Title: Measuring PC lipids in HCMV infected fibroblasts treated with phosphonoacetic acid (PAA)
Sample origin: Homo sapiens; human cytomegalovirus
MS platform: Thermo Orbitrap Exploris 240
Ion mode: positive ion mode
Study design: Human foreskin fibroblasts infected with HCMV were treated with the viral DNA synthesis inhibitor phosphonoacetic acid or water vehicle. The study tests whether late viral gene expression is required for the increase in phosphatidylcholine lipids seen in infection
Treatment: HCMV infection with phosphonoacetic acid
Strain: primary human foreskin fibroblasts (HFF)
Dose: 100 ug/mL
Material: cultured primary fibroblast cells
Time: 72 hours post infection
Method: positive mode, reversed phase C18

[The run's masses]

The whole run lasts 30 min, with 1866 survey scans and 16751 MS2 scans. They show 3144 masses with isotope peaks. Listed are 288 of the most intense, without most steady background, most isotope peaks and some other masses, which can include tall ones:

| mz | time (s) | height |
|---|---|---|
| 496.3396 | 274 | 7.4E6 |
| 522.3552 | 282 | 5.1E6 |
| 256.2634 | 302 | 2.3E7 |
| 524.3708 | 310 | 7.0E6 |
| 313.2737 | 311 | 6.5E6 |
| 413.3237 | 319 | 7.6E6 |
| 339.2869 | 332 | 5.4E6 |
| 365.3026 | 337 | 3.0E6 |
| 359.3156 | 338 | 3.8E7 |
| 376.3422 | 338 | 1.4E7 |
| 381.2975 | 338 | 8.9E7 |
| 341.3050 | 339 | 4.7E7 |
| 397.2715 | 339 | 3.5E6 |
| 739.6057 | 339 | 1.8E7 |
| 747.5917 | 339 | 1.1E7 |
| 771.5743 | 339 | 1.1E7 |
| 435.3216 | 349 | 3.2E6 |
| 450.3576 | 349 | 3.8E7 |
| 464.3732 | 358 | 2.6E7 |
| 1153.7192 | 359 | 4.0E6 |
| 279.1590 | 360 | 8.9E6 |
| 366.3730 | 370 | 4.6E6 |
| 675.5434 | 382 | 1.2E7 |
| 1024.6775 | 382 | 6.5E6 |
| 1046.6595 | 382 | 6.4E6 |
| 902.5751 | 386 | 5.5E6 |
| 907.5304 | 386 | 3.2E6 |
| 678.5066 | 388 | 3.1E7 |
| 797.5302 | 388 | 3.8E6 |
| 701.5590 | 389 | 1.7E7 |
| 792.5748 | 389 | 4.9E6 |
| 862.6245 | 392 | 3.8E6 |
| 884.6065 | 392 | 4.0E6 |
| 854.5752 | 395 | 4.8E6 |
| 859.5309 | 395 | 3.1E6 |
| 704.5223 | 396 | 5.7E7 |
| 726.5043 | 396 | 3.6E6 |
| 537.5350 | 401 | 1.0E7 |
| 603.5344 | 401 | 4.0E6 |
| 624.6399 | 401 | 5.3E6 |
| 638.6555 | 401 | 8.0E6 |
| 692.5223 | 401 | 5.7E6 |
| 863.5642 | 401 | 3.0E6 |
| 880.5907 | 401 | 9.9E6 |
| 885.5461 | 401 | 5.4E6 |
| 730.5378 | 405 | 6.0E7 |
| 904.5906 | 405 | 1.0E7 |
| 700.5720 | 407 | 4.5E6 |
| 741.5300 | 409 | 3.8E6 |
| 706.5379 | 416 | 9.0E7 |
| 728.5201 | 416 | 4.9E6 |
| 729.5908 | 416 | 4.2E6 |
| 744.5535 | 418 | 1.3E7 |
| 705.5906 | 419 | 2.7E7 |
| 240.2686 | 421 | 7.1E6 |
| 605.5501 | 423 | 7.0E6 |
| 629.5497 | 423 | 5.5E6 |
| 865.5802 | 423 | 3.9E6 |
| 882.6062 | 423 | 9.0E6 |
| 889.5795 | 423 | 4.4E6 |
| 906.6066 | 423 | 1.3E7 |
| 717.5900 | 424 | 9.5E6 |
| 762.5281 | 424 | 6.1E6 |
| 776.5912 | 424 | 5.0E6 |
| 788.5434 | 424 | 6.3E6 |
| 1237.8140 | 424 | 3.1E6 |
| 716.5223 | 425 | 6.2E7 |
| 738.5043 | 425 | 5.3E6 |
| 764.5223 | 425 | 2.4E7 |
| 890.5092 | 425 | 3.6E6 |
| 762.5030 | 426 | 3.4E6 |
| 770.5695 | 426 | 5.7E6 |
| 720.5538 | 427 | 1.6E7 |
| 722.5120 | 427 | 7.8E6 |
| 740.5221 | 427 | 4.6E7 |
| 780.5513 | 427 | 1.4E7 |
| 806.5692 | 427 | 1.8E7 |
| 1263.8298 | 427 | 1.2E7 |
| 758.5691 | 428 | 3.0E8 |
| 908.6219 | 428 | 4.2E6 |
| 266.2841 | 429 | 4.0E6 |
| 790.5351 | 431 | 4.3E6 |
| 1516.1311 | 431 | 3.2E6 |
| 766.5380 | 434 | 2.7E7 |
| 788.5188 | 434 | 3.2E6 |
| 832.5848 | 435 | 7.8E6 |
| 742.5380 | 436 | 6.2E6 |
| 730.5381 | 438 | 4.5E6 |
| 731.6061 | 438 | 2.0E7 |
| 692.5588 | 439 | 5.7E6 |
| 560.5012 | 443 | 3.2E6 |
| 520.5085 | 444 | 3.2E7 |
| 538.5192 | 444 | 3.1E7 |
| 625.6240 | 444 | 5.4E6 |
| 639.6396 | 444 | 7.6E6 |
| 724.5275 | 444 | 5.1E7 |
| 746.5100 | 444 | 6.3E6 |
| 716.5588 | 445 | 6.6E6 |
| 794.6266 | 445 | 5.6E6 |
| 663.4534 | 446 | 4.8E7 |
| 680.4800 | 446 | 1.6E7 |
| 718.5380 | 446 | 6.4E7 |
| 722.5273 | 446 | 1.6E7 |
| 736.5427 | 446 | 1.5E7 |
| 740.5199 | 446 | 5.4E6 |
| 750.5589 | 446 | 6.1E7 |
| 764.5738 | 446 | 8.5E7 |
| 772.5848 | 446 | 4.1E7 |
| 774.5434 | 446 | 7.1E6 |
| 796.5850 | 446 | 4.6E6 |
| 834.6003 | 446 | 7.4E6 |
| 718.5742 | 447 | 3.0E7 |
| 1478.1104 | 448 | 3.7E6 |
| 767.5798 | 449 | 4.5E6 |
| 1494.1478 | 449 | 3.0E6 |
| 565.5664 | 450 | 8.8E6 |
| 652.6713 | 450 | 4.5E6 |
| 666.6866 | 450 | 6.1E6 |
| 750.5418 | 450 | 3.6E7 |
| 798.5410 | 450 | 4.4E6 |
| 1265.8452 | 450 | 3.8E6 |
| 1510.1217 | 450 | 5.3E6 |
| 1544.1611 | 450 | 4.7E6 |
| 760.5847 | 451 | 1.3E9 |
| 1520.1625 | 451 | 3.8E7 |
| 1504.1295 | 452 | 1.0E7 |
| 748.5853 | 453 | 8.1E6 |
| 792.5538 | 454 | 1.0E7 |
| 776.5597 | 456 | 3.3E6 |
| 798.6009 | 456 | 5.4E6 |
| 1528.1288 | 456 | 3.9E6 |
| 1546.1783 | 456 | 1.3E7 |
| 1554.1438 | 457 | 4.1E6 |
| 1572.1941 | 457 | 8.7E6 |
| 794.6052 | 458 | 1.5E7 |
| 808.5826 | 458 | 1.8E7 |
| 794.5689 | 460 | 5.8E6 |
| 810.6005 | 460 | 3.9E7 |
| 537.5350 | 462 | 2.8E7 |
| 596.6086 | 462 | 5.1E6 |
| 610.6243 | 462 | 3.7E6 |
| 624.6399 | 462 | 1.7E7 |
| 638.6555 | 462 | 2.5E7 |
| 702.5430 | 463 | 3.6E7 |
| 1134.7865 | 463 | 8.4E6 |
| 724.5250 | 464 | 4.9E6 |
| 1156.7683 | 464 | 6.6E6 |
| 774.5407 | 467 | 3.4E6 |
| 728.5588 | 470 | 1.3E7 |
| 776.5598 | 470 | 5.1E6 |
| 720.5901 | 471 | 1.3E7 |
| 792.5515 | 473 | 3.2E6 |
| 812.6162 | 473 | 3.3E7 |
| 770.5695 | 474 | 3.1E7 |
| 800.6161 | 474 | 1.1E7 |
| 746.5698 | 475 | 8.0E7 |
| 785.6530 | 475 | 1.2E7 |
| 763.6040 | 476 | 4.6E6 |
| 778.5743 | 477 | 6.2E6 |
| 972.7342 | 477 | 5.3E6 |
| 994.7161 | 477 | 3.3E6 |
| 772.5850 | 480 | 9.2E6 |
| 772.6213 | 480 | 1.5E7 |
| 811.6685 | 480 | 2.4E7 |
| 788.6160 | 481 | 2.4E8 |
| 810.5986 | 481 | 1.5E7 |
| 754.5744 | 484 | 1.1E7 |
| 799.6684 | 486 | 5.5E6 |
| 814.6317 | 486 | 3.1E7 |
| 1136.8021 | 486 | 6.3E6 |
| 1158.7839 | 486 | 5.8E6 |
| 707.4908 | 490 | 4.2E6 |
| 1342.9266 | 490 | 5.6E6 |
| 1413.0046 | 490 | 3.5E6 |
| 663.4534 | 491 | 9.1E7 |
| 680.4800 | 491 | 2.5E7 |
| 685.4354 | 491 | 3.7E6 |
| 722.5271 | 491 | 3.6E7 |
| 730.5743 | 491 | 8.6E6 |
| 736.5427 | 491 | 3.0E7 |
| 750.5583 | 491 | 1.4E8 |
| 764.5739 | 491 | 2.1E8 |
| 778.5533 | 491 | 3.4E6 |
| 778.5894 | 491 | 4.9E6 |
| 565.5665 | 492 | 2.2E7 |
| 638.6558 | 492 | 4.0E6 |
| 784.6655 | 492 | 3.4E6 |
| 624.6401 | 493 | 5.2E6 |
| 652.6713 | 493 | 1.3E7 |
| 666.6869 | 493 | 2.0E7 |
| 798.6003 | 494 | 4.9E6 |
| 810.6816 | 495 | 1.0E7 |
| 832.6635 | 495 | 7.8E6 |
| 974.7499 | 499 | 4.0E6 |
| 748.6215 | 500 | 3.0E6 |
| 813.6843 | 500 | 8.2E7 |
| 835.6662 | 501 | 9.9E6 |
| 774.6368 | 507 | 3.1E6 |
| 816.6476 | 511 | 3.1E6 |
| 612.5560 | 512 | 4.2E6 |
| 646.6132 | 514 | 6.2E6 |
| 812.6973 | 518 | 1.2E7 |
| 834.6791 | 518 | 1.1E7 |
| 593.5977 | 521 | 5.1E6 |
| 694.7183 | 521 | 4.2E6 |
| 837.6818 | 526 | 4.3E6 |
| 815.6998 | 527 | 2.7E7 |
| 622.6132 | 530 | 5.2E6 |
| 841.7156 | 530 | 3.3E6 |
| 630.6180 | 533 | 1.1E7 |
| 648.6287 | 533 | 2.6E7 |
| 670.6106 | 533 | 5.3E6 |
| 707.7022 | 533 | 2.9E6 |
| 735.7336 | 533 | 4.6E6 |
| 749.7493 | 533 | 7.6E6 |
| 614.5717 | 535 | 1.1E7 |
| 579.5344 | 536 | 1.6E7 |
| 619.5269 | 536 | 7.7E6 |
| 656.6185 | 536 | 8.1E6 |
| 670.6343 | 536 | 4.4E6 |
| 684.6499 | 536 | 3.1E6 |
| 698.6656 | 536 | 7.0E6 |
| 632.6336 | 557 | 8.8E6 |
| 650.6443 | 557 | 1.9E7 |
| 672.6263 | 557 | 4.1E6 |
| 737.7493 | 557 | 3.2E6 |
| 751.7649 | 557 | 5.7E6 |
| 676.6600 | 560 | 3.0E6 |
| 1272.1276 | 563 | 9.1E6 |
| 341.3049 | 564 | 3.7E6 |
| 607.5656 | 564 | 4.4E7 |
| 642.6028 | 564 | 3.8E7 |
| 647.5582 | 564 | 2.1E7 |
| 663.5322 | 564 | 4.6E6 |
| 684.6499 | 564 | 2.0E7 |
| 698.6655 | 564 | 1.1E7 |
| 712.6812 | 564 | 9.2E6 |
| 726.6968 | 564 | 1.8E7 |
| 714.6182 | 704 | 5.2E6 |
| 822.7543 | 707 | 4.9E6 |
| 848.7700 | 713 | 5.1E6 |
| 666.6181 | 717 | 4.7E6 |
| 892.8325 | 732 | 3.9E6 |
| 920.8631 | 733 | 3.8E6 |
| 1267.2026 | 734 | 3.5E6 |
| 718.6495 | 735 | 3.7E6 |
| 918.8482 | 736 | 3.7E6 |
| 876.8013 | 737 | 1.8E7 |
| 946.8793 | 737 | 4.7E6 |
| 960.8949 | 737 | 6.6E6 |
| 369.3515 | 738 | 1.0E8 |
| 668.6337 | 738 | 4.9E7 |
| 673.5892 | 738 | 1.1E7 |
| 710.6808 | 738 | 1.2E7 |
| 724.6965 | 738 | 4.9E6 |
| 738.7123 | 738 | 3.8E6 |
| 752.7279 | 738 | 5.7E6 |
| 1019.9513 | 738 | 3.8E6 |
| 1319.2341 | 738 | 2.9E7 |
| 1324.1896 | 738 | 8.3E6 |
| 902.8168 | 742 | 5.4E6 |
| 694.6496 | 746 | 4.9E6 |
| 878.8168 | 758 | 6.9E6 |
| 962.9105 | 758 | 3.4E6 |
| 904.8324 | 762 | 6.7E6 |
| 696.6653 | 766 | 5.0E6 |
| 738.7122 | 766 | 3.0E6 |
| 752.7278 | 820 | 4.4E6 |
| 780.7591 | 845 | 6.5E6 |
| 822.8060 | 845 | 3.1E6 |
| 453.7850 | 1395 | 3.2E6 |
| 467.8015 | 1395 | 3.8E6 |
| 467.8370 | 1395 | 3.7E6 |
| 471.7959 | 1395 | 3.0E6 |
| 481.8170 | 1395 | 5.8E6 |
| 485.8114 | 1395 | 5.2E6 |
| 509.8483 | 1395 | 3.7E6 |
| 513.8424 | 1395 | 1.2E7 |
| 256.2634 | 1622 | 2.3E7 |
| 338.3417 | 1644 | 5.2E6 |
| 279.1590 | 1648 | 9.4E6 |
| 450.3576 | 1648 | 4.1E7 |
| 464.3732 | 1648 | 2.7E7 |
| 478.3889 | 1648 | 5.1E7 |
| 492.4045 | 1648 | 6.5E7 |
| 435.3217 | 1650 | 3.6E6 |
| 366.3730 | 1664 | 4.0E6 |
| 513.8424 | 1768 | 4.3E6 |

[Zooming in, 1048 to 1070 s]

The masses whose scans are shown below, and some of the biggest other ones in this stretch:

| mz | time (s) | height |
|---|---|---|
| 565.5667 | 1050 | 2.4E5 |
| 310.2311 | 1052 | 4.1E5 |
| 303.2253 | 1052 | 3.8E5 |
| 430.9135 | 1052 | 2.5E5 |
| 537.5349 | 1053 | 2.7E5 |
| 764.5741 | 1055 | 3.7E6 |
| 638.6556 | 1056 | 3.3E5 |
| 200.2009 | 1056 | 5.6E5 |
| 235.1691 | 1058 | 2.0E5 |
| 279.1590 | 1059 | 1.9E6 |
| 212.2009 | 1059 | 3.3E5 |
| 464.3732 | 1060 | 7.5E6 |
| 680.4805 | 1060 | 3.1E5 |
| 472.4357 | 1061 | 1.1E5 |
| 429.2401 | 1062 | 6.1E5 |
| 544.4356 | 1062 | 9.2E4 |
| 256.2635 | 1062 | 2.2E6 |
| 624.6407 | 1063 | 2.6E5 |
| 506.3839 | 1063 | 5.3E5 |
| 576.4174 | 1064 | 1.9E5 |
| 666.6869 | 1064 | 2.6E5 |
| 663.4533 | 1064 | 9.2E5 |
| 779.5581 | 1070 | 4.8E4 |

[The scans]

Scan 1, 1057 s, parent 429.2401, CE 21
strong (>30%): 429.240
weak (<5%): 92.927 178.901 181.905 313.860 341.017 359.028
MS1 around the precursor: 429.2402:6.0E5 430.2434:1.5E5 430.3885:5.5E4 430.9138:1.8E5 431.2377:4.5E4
Reads as siloxane background ion. This scan alone may not settle the call.

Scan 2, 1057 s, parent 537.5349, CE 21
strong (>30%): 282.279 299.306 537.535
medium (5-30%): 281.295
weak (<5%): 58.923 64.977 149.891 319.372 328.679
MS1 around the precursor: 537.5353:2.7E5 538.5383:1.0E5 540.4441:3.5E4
[M+H]+ of C34H68N2O2; probably N-[2-(hexadecanoylamino)ethyl]hexadecanamide, CCCCCCCCCCCCCCCC(=O)NCCNC(=O)CCCCCCCCCCCCCCC or a near isomer. Likely class: Fatty Acyls.

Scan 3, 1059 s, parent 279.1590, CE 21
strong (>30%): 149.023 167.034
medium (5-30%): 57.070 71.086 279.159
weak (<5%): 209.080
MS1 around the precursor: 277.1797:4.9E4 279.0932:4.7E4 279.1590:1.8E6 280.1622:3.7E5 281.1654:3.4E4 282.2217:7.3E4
Tentatively MEHP, CCCCC(CC)COC(=O)c1ccccc1C(=O)O (C16H22O4, [M+H]+).
Possible structures for C16H22O4 [M+H]+ (probability): MEHP, CCCCC(CC)COC(=O)c1ccccc1C(=O)O (67%); Octyl hydrogen phthalate, CCCCCCCCOC(=O)c1ccccc1C(=O)O (4%); something else (29%)

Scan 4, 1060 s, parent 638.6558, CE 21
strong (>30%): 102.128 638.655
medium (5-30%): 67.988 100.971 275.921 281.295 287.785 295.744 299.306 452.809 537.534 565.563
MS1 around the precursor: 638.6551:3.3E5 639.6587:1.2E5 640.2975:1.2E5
Candidate ion formulas, none certain: C40H84N3O2+, score 0.49.

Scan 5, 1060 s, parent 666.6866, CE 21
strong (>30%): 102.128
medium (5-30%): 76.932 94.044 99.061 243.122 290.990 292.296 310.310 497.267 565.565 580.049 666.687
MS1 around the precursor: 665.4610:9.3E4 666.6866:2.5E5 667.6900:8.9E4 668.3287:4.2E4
Candidate ion formulas, none certain: C42H88N3O2+, score 0.23.

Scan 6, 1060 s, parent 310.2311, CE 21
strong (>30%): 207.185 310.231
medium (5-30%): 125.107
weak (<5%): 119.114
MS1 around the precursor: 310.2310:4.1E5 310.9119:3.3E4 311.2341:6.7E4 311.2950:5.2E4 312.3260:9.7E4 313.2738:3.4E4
Tentatively N,N'-dicyclohexylthiomorpholine-4-carboximidamide, C1CCC(N=C(NC2CCCCC2)N2CCSCC2)CC1 (C17H31N3S, [M+H]+). This scan alone may not settle the call.
Possible structures for C17H31N3S [M+H]+ (probability): N,N'-dicyclohexylthiomorpholine-4-carboximidamide, C1CCC(N=C(NC2CCCCC2)N2CCSCC2)CC1 (52%); something else (48%)

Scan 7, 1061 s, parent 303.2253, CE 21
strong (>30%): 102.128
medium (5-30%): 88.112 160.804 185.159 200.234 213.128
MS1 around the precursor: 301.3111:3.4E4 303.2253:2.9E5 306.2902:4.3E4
Not annotated.

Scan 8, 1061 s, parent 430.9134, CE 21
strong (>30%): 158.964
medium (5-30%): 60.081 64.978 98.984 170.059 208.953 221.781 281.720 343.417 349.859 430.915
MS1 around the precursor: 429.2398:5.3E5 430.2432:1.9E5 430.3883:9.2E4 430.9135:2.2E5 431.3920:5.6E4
Reads as salt cluster ion. The spectrum may be mixed.

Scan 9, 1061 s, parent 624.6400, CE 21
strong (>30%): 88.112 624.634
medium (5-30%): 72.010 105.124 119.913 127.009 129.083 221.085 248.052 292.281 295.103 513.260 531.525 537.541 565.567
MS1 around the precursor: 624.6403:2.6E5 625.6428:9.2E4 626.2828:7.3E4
Precursor loses C3H9N to 565.567.

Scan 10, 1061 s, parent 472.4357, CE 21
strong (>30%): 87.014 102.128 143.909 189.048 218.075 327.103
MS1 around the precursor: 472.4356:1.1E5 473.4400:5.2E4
Best ion formula, uncertain: C28H58NO4+. This scan alone may not settle the call. Much of the strong signal is not assigned to this ion.

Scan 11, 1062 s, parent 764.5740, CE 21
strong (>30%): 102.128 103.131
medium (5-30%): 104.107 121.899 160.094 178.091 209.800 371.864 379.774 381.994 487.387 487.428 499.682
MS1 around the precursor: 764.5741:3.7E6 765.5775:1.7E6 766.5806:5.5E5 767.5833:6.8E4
No annotation.

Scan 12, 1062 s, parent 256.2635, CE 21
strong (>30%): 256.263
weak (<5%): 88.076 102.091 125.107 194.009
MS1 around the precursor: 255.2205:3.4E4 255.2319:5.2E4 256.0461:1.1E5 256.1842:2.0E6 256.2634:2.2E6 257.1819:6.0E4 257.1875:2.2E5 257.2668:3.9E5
Ion formula C16H34NO+; adduct and structure open. May be an in-source fragment.

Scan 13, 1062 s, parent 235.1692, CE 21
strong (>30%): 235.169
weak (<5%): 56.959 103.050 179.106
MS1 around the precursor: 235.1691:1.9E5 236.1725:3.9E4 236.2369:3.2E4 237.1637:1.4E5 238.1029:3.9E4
Precursor loses C4H8 to 179.106. Best ion formula, uncertain: C15H23O2+.

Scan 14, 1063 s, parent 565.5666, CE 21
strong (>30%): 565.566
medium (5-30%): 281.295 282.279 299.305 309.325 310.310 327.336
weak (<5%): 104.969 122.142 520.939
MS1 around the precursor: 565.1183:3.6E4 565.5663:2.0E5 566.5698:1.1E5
[M+H]+ of C36H72N2O2; probably N-[2-(hexadecanoylamino)ethyl]octadecanamide, CCCCCCCCCCCCCCCCCC(=O)NCCNC(=O)CCCCCCCCCCCCCCC or a near isomer.

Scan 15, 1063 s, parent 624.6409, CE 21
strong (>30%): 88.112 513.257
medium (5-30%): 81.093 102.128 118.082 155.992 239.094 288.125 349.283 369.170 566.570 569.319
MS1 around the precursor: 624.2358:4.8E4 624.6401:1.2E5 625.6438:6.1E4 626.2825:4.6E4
Unknown.

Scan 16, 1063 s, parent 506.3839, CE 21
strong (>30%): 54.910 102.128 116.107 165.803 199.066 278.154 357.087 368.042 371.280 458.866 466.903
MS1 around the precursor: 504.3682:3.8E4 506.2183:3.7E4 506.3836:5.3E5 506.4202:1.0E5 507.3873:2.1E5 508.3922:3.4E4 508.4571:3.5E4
Best ion formula, uncertain: C30H52NO5+. Much of the strong signal is not assigned to this ion.

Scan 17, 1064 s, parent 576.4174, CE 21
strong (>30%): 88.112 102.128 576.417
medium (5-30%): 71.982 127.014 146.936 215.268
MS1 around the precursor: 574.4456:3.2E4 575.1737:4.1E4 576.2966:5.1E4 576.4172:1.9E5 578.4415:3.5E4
Unassigned.

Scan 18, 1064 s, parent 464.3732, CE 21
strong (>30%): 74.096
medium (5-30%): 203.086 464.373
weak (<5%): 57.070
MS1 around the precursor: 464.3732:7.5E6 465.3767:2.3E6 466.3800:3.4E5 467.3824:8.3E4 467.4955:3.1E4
Best ion formula, uncertain: C28H50NO4+.

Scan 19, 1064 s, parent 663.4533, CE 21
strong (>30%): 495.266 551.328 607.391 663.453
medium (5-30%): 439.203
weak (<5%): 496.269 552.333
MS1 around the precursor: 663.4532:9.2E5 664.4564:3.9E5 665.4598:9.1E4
Precursor loses C4H8 to 607.391. Likely Tris(2,4-di-tert-butylphenyl)phosphate, CC(C)(C)c1ccc(OP(=O)(Oc2ccc(C(C)(C)C)cc2C(C)(C)C)Oc2ccc(C(C)(C)C)cc2C(C)(C)C)c(C(C)(C)C)c1 (C42H63O4P, [M+H]+).
Possible structures for C42H63O4P [M+H]+ (probability): Tris(2,4-di-tert-butylphenyl)phosphate, CC(C)(C)c1ccc(OP(=O)(Oc2ccc(C(C)(C)C)cc2C(C)(C)C)Oc2ccc(C(C)(C)C)cc2C(C)(C)C)c(C(C)(C)C)c1 (81%); something else (19%)

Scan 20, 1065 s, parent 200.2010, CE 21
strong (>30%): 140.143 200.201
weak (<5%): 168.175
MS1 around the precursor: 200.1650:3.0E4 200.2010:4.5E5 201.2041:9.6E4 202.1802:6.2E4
Likely formula C12H25NO ([M+H]+, ion C12H26NO+).

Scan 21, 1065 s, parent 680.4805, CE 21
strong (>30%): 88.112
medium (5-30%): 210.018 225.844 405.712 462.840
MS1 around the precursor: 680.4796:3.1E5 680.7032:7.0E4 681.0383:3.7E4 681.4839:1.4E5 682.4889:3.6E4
Best ion formula, uncertain: C42H67NO4P+. This scan alone may not settle the call.

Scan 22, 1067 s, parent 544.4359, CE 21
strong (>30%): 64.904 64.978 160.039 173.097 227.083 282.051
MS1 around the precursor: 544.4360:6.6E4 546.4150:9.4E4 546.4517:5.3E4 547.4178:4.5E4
Best ion formula, uncertain: C34H58NO4+.

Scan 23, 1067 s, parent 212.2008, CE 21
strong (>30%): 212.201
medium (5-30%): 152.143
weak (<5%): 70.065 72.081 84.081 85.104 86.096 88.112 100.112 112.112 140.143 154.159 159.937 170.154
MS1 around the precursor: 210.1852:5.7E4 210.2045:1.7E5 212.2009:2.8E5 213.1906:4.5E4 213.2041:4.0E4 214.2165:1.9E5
Ion formula C13H26NO+; adduct and structure open.

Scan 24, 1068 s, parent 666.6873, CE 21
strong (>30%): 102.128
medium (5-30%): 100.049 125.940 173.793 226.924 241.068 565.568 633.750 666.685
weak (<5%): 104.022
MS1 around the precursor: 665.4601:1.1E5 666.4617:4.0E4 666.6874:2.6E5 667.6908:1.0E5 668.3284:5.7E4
Candidate ion formulas, none certain: C42H88N3O2+, score 0.22.

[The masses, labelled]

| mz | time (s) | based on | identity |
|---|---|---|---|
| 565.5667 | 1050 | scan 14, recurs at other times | likely N-[2-(hexadecanoylamino)ethyl]octadecanamide or an isomer, C36H72N2O2 [M+H]+, usually a lab contaminant (perhaps background, or a peak's tail) |
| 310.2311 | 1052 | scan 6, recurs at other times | tentatively N,N'-dicyclohexylthiomorpholine-4-carboximidamide, C17H31N3S [M+H]+ (perhaps background, or a peak's tail) |
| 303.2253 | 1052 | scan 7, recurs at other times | unlabelled (perhaps background, or a peak's tail) |
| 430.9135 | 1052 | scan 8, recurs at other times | probably a salt cluster ion (perhaps background, or a peak's tail) |
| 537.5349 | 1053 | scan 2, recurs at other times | likely N-[2-(hexadecanoylamino)ethyl]hexadecanamide or an isomer, C34H68N2O2 [M+H]+, usually a lab contaminant (perhaps background, or a peak's tail) |
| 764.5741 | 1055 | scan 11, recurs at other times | unlabelled (perhaps background, or a peak's tail) |
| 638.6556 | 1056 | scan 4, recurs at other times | unlabelled (perhaps background, or a peak's tail) |
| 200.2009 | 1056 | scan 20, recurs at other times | probably C12H25NO [M+H]+ (perhaps background, or a peak's tail) |
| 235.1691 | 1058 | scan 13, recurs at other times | tentatively C15H23O2+ (perhaps background, or a peak's tail) |
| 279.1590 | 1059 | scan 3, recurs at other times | tentatively MEHP, C16H22O4 [M+H]+, usually a lab contaminant (perhaps background, or a peak's tail) |
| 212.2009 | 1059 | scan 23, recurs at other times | C13H26NO+ (perhaps background, or a peak's tail) |
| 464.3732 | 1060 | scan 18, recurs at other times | tentatively C28H50NO4+ (perhaps background, or a peak's tail) |
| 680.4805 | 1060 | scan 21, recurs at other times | tentatively C42H67NO4P+ (perhaps background, or a peak's tail) |
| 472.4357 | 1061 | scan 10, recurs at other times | tentatively C28H58NO4+ (the spectrum may be mixed) (perhaps background, or a peak's tail) |
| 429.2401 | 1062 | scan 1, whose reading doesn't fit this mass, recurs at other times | unlabelled (perhaps background, or a peak's tail) |
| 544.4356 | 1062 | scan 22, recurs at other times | tentatively C34H58NO4+ (perhaps background, or a peak's tail) |
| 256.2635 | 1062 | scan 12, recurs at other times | probably C16H34NO+ (perhaps background, or a peak's tail) |
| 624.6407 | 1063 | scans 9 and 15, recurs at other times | unlabelled (perhaps background, or a peak's tail) |
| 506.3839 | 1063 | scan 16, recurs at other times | tentatively C30H52NO5+ (the spectrum may be mixed) (perhaps background, or a peak's tail) |
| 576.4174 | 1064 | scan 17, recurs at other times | unlabelled (perhaps background, or a peak's tail) |
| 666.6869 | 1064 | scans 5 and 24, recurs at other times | unlabelled (perhaps background, or a peak's tail) |
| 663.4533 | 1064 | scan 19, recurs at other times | likely Tris(2,4-di-tert-butylphenyl)phosphate, C42H63O4P [M+H]+, usually a lab contaminant (perhaps background, or a peak's tail) |
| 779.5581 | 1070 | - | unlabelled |